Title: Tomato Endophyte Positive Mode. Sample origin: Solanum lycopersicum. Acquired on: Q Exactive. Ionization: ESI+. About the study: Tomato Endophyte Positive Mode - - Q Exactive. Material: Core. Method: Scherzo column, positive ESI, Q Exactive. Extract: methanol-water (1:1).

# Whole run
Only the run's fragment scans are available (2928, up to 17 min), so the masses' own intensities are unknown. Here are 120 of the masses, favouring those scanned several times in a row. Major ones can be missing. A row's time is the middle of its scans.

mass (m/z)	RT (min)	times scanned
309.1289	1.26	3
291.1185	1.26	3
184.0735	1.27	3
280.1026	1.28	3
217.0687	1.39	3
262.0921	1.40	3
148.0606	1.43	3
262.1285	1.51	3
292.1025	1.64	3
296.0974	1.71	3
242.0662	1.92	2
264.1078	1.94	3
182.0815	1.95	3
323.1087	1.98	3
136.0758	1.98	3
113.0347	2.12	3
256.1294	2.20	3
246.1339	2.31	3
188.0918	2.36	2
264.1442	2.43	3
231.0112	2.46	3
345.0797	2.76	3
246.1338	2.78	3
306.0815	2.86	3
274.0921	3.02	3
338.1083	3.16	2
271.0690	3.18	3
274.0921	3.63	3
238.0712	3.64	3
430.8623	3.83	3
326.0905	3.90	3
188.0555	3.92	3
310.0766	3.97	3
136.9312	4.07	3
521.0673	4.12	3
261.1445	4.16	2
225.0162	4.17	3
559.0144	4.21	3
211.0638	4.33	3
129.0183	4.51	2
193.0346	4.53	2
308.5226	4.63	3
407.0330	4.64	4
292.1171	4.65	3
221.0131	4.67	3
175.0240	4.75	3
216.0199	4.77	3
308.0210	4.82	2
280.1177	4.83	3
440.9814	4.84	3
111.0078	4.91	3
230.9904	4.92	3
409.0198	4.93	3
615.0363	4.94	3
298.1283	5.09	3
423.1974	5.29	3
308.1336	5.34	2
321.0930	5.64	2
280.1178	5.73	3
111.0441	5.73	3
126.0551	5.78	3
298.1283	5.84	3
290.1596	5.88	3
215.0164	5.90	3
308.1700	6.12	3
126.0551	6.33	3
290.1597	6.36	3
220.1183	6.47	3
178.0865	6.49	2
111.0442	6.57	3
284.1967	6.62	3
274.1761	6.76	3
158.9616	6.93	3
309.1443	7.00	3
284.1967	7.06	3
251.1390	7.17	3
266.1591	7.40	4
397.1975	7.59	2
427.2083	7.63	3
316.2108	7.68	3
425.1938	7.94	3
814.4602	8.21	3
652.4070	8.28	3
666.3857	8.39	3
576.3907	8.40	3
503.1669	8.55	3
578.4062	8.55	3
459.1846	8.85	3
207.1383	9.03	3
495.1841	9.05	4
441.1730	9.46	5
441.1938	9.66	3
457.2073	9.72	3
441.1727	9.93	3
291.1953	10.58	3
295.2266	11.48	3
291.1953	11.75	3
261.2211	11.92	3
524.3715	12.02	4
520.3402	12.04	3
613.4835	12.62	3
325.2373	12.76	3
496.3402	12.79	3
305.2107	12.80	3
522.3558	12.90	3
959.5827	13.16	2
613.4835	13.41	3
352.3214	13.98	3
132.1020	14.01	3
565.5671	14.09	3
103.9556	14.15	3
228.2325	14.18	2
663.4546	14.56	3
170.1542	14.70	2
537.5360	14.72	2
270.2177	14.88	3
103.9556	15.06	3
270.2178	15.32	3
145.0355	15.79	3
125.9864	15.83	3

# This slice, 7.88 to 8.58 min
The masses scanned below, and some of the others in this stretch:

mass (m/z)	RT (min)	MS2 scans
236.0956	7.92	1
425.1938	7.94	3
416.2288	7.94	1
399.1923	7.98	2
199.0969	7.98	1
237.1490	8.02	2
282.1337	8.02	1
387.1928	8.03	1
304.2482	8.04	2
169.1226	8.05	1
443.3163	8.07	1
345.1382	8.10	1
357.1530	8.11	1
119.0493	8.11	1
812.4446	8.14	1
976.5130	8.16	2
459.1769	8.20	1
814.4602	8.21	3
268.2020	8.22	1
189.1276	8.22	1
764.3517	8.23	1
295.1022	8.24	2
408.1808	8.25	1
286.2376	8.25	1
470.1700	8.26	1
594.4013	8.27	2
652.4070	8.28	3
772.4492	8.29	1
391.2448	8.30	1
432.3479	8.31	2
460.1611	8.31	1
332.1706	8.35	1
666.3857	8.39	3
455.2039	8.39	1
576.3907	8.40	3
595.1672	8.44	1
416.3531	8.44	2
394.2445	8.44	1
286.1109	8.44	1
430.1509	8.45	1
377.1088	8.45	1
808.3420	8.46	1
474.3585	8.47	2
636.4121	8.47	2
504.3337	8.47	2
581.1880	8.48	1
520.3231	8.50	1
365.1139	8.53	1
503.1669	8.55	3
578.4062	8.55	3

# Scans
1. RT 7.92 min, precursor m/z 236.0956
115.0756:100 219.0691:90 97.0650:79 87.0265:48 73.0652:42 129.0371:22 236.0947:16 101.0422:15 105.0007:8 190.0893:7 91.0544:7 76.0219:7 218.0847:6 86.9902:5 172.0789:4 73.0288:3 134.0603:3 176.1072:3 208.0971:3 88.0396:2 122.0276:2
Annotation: Ion formula C9H18NO4S+; adduct and structure open. (p = 1.00). Class: Carboxylic acids and derivatives.
Peak assignments:
  236.0947: precursor
  219.0691: C9H15O4S+ loss of NH3
  218.0847: C9H16NO3S+ loss of H2O
  190.0893: C8H16NO2S+ loss of CH2O2
  129.0371: C6H9OS+
  115.0756: C6H11O2+
  105.0007: C3H5O2S+
  101.0422: C5H9S+
  97.0650: C6H9O+
  91.0544: C7H7+
  87.0265: C4H7S+
  86.9902: C3H3OS+
  76.0219: C2H6NS+
  73.0652: C4H9O+

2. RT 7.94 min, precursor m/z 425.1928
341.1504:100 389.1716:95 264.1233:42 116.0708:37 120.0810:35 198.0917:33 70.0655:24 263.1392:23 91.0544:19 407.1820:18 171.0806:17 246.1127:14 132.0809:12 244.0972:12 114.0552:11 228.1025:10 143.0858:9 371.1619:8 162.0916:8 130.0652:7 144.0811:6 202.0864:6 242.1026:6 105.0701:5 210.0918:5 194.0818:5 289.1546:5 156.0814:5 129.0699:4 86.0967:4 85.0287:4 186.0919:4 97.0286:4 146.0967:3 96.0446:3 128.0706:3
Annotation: Ion C20H29N2O8+, likely [M+H]+ of C20H28N2O8; structure open. (p = 0.96).
Chance of each structure for C20H28N2O8 [M+H]+:
  0.13 O=C(CNC(Cc1ccccc1)C(=O)N1CCCC1C(=O)O)C(O)C(O)C(O)CO (in silico)
  0.04 O=C(O)C1CCCN1C(=O)C(Cc1ccccc1)NCC1(O)OC(CO)C(O)C1O (in silico)
  0.83 none of these
Peak assignments:
  407.1820: C20H27N2O7+ loss of H2O
  389.1716: C20H25N2O6+ loss of 2 H2O
  371.1619: C20H23N2O5+ loss of 3 H2O
  341.1504: C19H21N2O4+
  289.1546: C16H21N2O3+
  264.1233: C14H18NO4+
  263.1392: C14H19N2O3+
  246.1127: C14H16NO3+
  244.0972: C14H14NO3+
  242.1026: C11H16NO5+
  228.1025: C14H14NO2+
  210.0918: C14H12NO+
  202.0864: C12H12NO2+
  198.0917: C13H12NO+
  194.0818: C10H12NO3+
  171.0806: C12H11O+
  162.0916: C10H12NO+
  156.0814: C11H10N+
  144.0811: C10H10N+
  143.0858: C11H11+
  132.0809: C9H10N+
  130.0652: C9H8N+
  129.0699: C10H9+
  120.0810: C8H10N+
  116.0708: C5H10NO2+
  114.0552: C5H8NO2+
  105.0701: C8H9+
  91.0544: C7H7+
  70.0655: C4H8N+

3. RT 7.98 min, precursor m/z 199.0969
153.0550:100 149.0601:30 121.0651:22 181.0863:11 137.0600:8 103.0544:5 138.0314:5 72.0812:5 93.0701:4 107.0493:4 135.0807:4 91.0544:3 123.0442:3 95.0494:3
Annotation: Ion C10H15O4+, likely [M+H]+ of C10H14O4; structure open. (p = 1.00).
Peak assignments:
  181.0863: C10H13O3+ loss of H2O
  153.0550: C8H9O3+ loss of C2H6O
  149.0601: C9H9O2+
  137.0600: C8H9O2+ loss of C2H6O2
  121.0651: C8H9O+ loss of C2H6O3
  103.0544: C8H7+
  93.0701: C7H9+

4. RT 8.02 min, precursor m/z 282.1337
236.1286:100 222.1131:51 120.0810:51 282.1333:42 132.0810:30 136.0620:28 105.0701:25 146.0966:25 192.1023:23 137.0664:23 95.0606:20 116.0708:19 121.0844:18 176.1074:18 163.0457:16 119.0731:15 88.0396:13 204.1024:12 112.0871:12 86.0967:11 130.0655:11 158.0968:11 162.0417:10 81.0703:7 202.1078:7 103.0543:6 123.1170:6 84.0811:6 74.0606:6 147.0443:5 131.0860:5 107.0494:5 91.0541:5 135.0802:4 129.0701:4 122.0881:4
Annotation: Ion C14H20NO5+, likely [M+H]+ of C14H19NO5; structure open. (p = 0.97).
Peak assignments:
  282.1333: precursor
  236.1286: C13H18NO3+ loss of CH2O2
  222.1131: C12H16NO3+ loss of C2H4O2
  204.1024: C12H14NO2+ loss of C2H6O3
  202.1078: C9H16NO4+ loss of C5H4O
  192.1023: C11H14NO2+ loss of C3H6O3
  176.1074: C11H14NO+
  158.0968: C11H12N+
  147.0443: C9H7O2+
  146.0966: C10H12N+
  135.0802: C9H11O+
  132.0810: C9H10N+
  131.0860: C10H11+
  130.0655: C9H8N+
  129.0701: C10H9+
  123.1170: C9H15+
  120.0810: C8H10N+
  119.0731: C8H9N+•
  116.0708: C5H10NO2+
  107.0494: C7H7O+
  105.0701: C8H9+
  103.0543: C8H7+
  91.0541: C7H7+
  88.0396: C3H6NO2+
  86.0967: C5H12N+
  84.0811: C5H10N+
  81.0703: C6H9+
  74.0606: C3H8NO+

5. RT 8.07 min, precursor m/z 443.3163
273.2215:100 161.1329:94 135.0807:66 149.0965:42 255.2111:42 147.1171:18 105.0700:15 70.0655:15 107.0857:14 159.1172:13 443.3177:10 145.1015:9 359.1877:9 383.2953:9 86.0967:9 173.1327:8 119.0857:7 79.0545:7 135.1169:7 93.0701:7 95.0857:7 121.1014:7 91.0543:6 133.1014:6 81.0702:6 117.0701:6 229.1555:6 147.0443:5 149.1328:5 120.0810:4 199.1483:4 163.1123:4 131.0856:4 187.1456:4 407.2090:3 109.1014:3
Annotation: Small ions: 173.1327 C13H17+, 161.1329 C12H17+, 159.1172 C12H15+, 149.0965 C10H13O+, 147.1171 C11H15+, 145.1015 C11H13+, 135.1169 C10H15+, 135.0807 C9H11O+, 133.1014 C10H13+, 121.1014 C9H13+, 119.0857 C9H11+, 117.0701 C9H9+, 107.0857 C8H11+, 105.0700 C8H9+, 95.0857 C7H11+, 93.0701 C7H9+, 91.0543 C7H7+, 86.0967 C5H12N+, 81.0702 C6H9+, 79.0545 C6H7+, 70.0655 C4H8N+. No formula scored well. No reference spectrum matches.

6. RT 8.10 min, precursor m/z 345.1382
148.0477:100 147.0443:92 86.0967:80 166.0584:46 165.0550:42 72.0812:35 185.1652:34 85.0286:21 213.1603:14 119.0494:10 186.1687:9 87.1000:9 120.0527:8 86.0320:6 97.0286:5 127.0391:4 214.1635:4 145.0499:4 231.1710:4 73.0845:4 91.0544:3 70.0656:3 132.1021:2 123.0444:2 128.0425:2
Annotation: Small ions: 97.0286 C5H5O2+, 86.0967 C5H12N+, 85.0286 C4H5O2+, 72.0812 C4H10N+. No formula scored well. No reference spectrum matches.

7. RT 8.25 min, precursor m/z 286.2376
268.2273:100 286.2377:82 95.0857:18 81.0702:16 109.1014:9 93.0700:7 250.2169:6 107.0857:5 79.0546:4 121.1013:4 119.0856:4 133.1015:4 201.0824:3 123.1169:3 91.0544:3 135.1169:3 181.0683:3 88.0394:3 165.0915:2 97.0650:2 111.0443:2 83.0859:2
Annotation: Ion C16H32NO3+, likely [M+H]+ of C16H31NO3; structure open. (p = 0.71).
Peak assignments:
  286.2377: precursor
  268.2273: C16H30NO2+ loss of H2O
  250.2169: C16H28NO+ loss of 2 H2O
  121.1013: C9H13+
  109.1014: C8H13+
  107.0857: C8H11+
  95.0857: C7H11+
  93.0700: C7H9+
  81.0702: C6H9+
  79.0546: C6H7+

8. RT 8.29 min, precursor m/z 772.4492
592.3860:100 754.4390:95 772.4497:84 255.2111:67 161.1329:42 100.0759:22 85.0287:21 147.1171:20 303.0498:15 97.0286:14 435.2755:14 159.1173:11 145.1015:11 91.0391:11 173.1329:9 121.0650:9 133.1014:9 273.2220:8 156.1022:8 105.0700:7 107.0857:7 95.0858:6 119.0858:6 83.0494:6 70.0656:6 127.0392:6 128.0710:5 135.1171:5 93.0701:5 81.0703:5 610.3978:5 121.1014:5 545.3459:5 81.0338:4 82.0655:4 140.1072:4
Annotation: Ion C39H66NO14+, likely [M+H]+ of C39H65NO14; structure open. (p = 0.74).
Peak assignments:
  772.4497: precursor
  754.4390: C39H64NO13+ loss of H2O
  610.3978: C33H56NO9+
  592.3860: C33H54NO8+
  545.3459: C32H49O7+
  435.2755: C25H39O6+
  303.0498: C15H11O7+
  273.2220: C19H29O+
  255.2111: C19H27+
  173.1329: C13H17+
  161.1329: C12H17+
  159.1173: C12H15+
  156.1022: C8H14NO2+
  147.1171: C11H15+
  145.1015: C11H13+
  140.1072: C8H14NO+
  135.1171: C10H15+
  133.1014: C10H13+
  128.0710: C6H10NO2+
  127.0392: C6H7O3+
  121.1014: C9H13+
  121.0650: C8H9O+
  119.0858: C9H11+
  107.0857: C8H11+
  105.0700: C8H9+
  100.0759: C5H10NO+
  97.0286: C5H5O2+
  95.0858: C7H11+
  93.0701: C7H9+
  91.0391: C3H7O3+
  85.0287: C4H5O2+
  83.0494: C5H7O+
  82.0655: C5H8N+
  81.0703: C6H9+
  81.0338: C5H5O+
  70.0656: C4H8N+

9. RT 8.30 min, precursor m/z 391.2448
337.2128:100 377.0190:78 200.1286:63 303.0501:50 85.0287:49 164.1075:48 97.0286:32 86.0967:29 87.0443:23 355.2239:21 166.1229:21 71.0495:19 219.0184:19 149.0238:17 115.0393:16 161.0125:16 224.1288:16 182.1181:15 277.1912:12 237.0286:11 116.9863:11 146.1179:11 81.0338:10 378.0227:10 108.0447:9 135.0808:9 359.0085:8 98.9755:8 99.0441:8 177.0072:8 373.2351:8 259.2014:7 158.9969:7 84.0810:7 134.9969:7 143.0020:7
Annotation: Mass differences fit 2 H2O to 355.2239, 3 H2O to 337.2128. Small ions: 166.1229 C10H16NO+, 164.1075 C10H14NO+, 146.1179 C7H16NO2+, 135.0808 C9H11O+, 115.0393 C5H7O3+, 108.0447 C6H6NO+, 99.0441 C5H7O2+, 97.0286 C5H5O2+, 87.0443 C4H7O2+, 86.0967 C5H12N+, 85.0287 C4H5O2+, 84.0810 C5H10N+, 81.0338 C5H5O+, 71.0495 C4H7O+. No formula scored well. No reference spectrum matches.

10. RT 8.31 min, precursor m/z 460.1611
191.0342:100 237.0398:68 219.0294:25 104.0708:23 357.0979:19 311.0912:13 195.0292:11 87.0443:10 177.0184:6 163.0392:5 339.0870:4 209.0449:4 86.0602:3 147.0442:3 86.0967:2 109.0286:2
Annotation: Ion formula C23H26NO9+; adduct and structure open. (p = 0.93).
Peak assignments:
  357.0979: C19H17O7+
  339.0870: C19H15O6+
  311.0912: C18H15O5+
  237.0398: C11H9O6+
  219.0294: C11H7O5+
  209.0449: C10H9O5+
  195.0292: C9H7O5+
  191.0342: C10H7O4+
  177.0184: C9H5O4+
  163.0392: C9H7O3+
  104.0708: C4H10NO2+
  87.0443: C4H7O2+

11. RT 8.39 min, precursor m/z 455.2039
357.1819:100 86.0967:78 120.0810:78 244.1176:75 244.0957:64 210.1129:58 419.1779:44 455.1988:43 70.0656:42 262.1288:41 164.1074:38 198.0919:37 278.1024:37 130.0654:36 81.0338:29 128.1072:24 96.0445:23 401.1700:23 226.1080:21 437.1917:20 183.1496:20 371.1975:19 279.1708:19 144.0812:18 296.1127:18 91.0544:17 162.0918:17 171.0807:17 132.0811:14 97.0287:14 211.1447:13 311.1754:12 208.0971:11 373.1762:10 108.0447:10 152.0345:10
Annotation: Ion C21H31N2O9+, likely [M+H]+ of C21H30N2O9; structure open. (p = 0.91). Class: Carboxylic acids and derivatives.
Peak assignments:
  455.1988: precursor
  437.1917: C21H29N2O8+ loss of H2O
  401.1700: C21H25N2O6+ loss of 3 H2O
  373.1762: C20H25N2O5+
  357.1819: C20H25N2O4+
  311.1754: C19H23N2O2+
  296.1127: C14H18NO6+
  279.1708: C15H23N2O3+
  278.1024: C14H16NO5+
  262.1288: C11H20NO6+
  244.1176: C11H18NO5+
  226.1080: C11H16NO4+
  211.1447: C11H19N2O2+
  210.1129: C11H16NO3+
  208.0971: C11H14NO3+
  198.0919: C13H12NO+
  183.1496: C10H19N2O+
  171.0807: C12H11O+
  164.1074: C10H14NO+
  162.0918: C10H12NO+
  152.0345: C7H6NO3+
  144.0812: C10H10N+
  132.0811: C9H10N+
  130.0654: C9H8N+
  128.1072: C7H14NO+
  120.0810: C8H10N+
  108.0447: C6H6NO+
  97.0287: C5H5O2+
  96.0445: C5H6NO+
  91.0544: C7H7+
  86.0967: C5H12N+
  81.0338: C5H5O+
  70.0656: C4H8N+

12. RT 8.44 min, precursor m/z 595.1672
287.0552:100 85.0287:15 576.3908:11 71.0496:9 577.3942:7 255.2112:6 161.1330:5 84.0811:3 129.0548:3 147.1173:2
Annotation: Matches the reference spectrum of kaempferol-3-O-rutinoside. Formula C27H30O15, ion [M+H]+, structure c1(OC2OC(COC3OC(C)C(O)C(O)C3O)C(O)C(O)C2O)c(-c2ccc(O)cc2)oc2cc(O)cc(O)c2c1=O. Ambiguous: Kaempferol-3-O-glucoside-3''-rhamnoside (CC1OC(OC2C(O)C(CO)OC(Oc3c(-c4ccc(O)cc4)oc4cc(O)cc(O)c4c3=O)C2O)C(O)C(O)C1O) fits too.
Peak assignments:
  287.0552: C15H11O6+
  129.0548: C6H9O3+
  85.0287: C4H5O2+
  71.0496: C4H7O+

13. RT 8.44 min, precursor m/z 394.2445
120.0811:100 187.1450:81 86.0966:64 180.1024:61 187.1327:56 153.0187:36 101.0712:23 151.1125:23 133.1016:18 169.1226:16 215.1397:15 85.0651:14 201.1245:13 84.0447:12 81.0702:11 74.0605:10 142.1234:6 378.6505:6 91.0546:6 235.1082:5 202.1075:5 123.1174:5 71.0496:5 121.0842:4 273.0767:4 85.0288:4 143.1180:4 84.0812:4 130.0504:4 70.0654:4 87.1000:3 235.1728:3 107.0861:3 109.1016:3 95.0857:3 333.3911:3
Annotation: Tentative composition C18H36NO8+. A better scan would help confirm this. (p = 0.87).
Peak assignments:
  202.1075: C9H16NO4+
  187.1327: C10H19O3+
  180.1024: C10H14NO2+
  169.1226: C10H17O2+
  153.0187: C7H5O4+
  151.1125: C10H15O+
  133.1016: C10H13+
  123.1174: C9H15+
  91.0546: C7H7+
  85.0651: C5H9O+
  85.0288: C4H5O2+
  81.0702: C6H9+
  71.0496: C4H7O+

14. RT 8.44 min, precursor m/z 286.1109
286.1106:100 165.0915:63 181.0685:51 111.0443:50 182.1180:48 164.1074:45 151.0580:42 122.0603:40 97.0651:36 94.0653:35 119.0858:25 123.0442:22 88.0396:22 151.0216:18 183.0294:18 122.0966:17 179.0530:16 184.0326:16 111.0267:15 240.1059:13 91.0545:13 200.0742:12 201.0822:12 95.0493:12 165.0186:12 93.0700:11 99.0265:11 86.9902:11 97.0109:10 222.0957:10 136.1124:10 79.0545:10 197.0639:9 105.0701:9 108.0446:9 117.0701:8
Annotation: Tentative composition C13H20NO4S+. A better scan would help confirm this. (p = 0.87).
Peak assignments:
  286.1106: precursor
  240.1059: C12H18NO2S+ loss of CH2O2
  222.0957: C12H16NOS+ loss of CH2O2 + H2O
  200.0742: C9H14NO2S+ loss of C4H6O2
  197.0639: C10H13O2S+ loss of C3H7NO2
  182.1180: C10H16NO2+
  181.0685: C10H13OS+
  179.0530: C10H11OS+
  165.0915: C10H13O2+
  165.0186: C8H5O4+
  164.1074: C10H14NO+
  151.0580: C9H11S+
  151.0216: C8H7OS+
  136.1124: C9H14N+
  123.0442: C7H7O2+
  122.0966: C8H12N+
  122.0603: C7H8NO+
  119.0858: C9H11+
  117.0701: C9H9+
  111.0443: C6H7O2+
  111.0267: C6H7S+
  108.0446: C6H6NO+
  105.0701: C8H9+
  99.0265: C5H7S+
  97.0651: C6H9O+
  97.0109: C5H5S+
  95.0493: C6H7O+
  94.0653: C6H8N+
  93.0700: C7H9+
  91.0545: C7H7+
  88.0396: C3H6NO2+
  86.9902: C3H3OS+
  79.0545: C6H7+

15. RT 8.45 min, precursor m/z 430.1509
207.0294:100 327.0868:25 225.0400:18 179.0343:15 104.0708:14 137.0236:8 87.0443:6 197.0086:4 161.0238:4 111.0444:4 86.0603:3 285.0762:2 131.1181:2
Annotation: Ion C22H24NO8+, likely [M+H]+ of C22H23NO8; structure open. (p = 0.90).
Peak assignments:
  327.0868: C18H15O6+
  225.0400: C10H9O6+
  207.0294: C10H7O5+
  197.0086: C8H5O6+
  179.0343: C9H7O4+
  137.0236: C7H5O3+
  104.0708: C4H10NO2+
  87.0443: C4H7O2+

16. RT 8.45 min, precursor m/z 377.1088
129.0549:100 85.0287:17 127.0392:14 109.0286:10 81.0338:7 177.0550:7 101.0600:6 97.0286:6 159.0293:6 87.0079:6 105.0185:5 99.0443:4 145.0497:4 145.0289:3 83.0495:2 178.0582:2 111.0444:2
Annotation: Ion formula C15H21O11+; adduct and structure open. (p = 0.99).
Peak assignments:
  177.0550: C10H9O3+
  159.0293: C6H7O5+
  145.0497: C6H9O4+
  129.0549: C6H9O3+
  127.0392: C6H7O3+
  109.0286: C6H5O2+
  105.0185: C3H5O4+
  101.0600: C5H9O2+
  99.0443: C5H7O2+
  97.0286: C5H5O2+
  87.0079: C3H3O3+
  85.0287: C4H5O2+
  81.0338: C5H5O+

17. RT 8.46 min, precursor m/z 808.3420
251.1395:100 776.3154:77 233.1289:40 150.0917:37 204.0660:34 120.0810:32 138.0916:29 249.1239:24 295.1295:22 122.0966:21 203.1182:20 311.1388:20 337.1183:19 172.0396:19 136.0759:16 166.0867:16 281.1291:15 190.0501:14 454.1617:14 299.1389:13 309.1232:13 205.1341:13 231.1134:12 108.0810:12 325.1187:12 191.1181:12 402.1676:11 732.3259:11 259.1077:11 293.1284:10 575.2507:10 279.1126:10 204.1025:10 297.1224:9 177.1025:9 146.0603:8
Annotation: Tentative composition C40H50N5O13+. (p = 0.74).
Peak assignments:
  776.3154: C39H46N5O12+ loss of CH4O
  732.3259: C38H46N5O10+ loss of C2H4O3
  454.1617: C23H24N3O7+
  402.1676: C20H24N3O6+
  337.1183: C19H17N2O4+
  325.1187: C18H17N2O4+
  311.1388: C18H19N2O3+
  309.1232: C18H17N2O3+
  299.1389: C17H19N2O3+
  295.1295: C14H19N2O5+
  293.1284: C18H17N2O2+
  281.1291: C17H17N2O2+
  279.1126: C17H15N2O2+
  259.1077: C14H15N2O3+
  251.1395: C13H19N2O3+
  249.1239: C13H17N2O3+
  233.1289: C13H17N2O2+
  231.1134: C13H15N2O2+
  205.1341: C12H17N2O+
  204.1025: C12H14NO2+
  204.0660: C11H10NO3+
  203.1182: C12H15N2O+
  191.1181: C11H15N2O+
  190.0501: C10H8NO3+
  177.1025: C10H13N2O+
  172.0396: C10H6NO2+
  166.0867: C9H12NO2+
  150.0917: C9H12NO+
  146.0603: C9H8NO+
  138.0916: C8H12NO+
  136.0759: C8H10NO+
  122.0966: C8H12N+
  120.0810: C8H10N+
  108.0810: C7H10N+

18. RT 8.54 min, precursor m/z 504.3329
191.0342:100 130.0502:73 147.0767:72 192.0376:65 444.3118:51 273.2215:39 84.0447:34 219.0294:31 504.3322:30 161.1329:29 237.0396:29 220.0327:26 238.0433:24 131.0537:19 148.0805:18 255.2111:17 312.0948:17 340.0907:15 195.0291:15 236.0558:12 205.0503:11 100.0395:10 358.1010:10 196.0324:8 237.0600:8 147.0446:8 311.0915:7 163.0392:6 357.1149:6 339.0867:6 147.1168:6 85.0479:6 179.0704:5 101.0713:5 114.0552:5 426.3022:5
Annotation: Tentative composition C29H46NO6+. (p = 0.79).
Peak assignments:
  504.3322: precursor
  444.3118: C27H42NO4+ loss of C2H4O2
  426.3022: C27H40NO3+ loss of C2H6O3
  273.2215: C19H29O+
  255.2111: C19H27+
  237.0396: C11H9O6+
  236.0558: C11H10NO5+
  219.0294: C11H7O5+
  205.0503: C11H9O4+
  195.0291: C9H7O5+
  191.0342: C10H7O4+
  179.0704: C10H11O3+
  163.0392: C9H7O3+
  161.1329: C12H17+
  147.1168: C11H15+
  147.0446: C9H7O2+
  130.0502: C5H8NO3+
  114.0552: C5H8NO2+
  100.0395: C4H6NO2+
  84.0447: C4H6NO+

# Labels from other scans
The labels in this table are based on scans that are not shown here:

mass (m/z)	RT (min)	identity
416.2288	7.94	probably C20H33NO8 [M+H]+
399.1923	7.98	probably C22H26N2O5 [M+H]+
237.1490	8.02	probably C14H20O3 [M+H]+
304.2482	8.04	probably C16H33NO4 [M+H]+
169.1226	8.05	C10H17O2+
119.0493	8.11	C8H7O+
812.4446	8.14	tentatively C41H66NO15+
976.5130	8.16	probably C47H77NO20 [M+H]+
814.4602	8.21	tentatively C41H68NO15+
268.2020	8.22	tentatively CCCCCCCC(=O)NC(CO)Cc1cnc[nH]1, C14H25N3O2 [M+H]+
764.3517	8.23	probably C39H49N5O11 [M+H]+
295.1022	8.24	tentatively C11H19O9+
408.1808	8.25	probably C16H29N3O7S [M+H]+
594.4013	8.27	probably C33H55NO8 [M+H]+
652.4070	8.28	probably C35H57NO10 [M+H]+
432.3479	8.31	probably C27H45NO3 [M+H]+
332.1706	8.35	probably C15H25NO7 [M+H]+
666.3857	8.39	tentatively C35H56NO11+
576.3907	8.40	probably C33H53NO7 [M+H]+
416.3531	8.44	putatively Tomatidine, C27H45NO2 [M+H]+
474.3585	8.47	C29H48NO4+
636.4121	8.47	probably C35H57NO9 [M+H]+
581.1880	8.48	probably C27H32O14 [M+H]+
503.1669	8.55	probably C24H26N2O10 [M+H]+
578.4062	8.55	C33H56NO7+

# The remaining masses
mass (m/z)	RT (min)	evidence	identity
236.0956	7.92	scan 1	C9H18NO4S+
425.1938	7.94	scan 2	probably C20H28N2O8 [M+H]+
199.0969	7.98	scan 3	probably C10H14O4 [M+H]+
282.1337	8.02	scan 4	probably C14H19NO5 [M+H]+
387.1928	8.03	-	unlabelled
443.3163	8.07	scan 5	unlabelled
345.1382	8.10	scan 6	unlabelled
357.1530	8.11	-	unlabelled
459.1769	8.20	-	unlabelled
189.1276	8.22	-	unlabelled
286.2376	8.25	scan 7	probably C16H31NO3 [M+H]+
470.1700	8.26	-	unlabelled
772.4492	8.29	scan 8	probably C39H65NO14 [M+H]+
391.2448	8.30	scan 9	unlabelled
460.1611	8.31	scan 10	C23H26NO9+
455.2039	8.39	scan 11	probably C21H30N2O9 [M+H]+
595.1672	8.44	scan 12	putatively kaempferol-3-O-rutinoside or an isomer, C27H30O15 [M+H]+
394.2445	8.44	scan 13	tentatively C18H36NO8+
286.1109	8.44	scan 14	tentatively C13H20NO4S+
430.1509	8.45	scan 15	probably C22H23NO8 [M+H]+
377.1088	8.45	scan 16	C15H21O11+
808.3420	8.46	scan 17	tentatively C40H50N5O13+
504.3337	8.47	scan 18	tentatively C29H46NO6+
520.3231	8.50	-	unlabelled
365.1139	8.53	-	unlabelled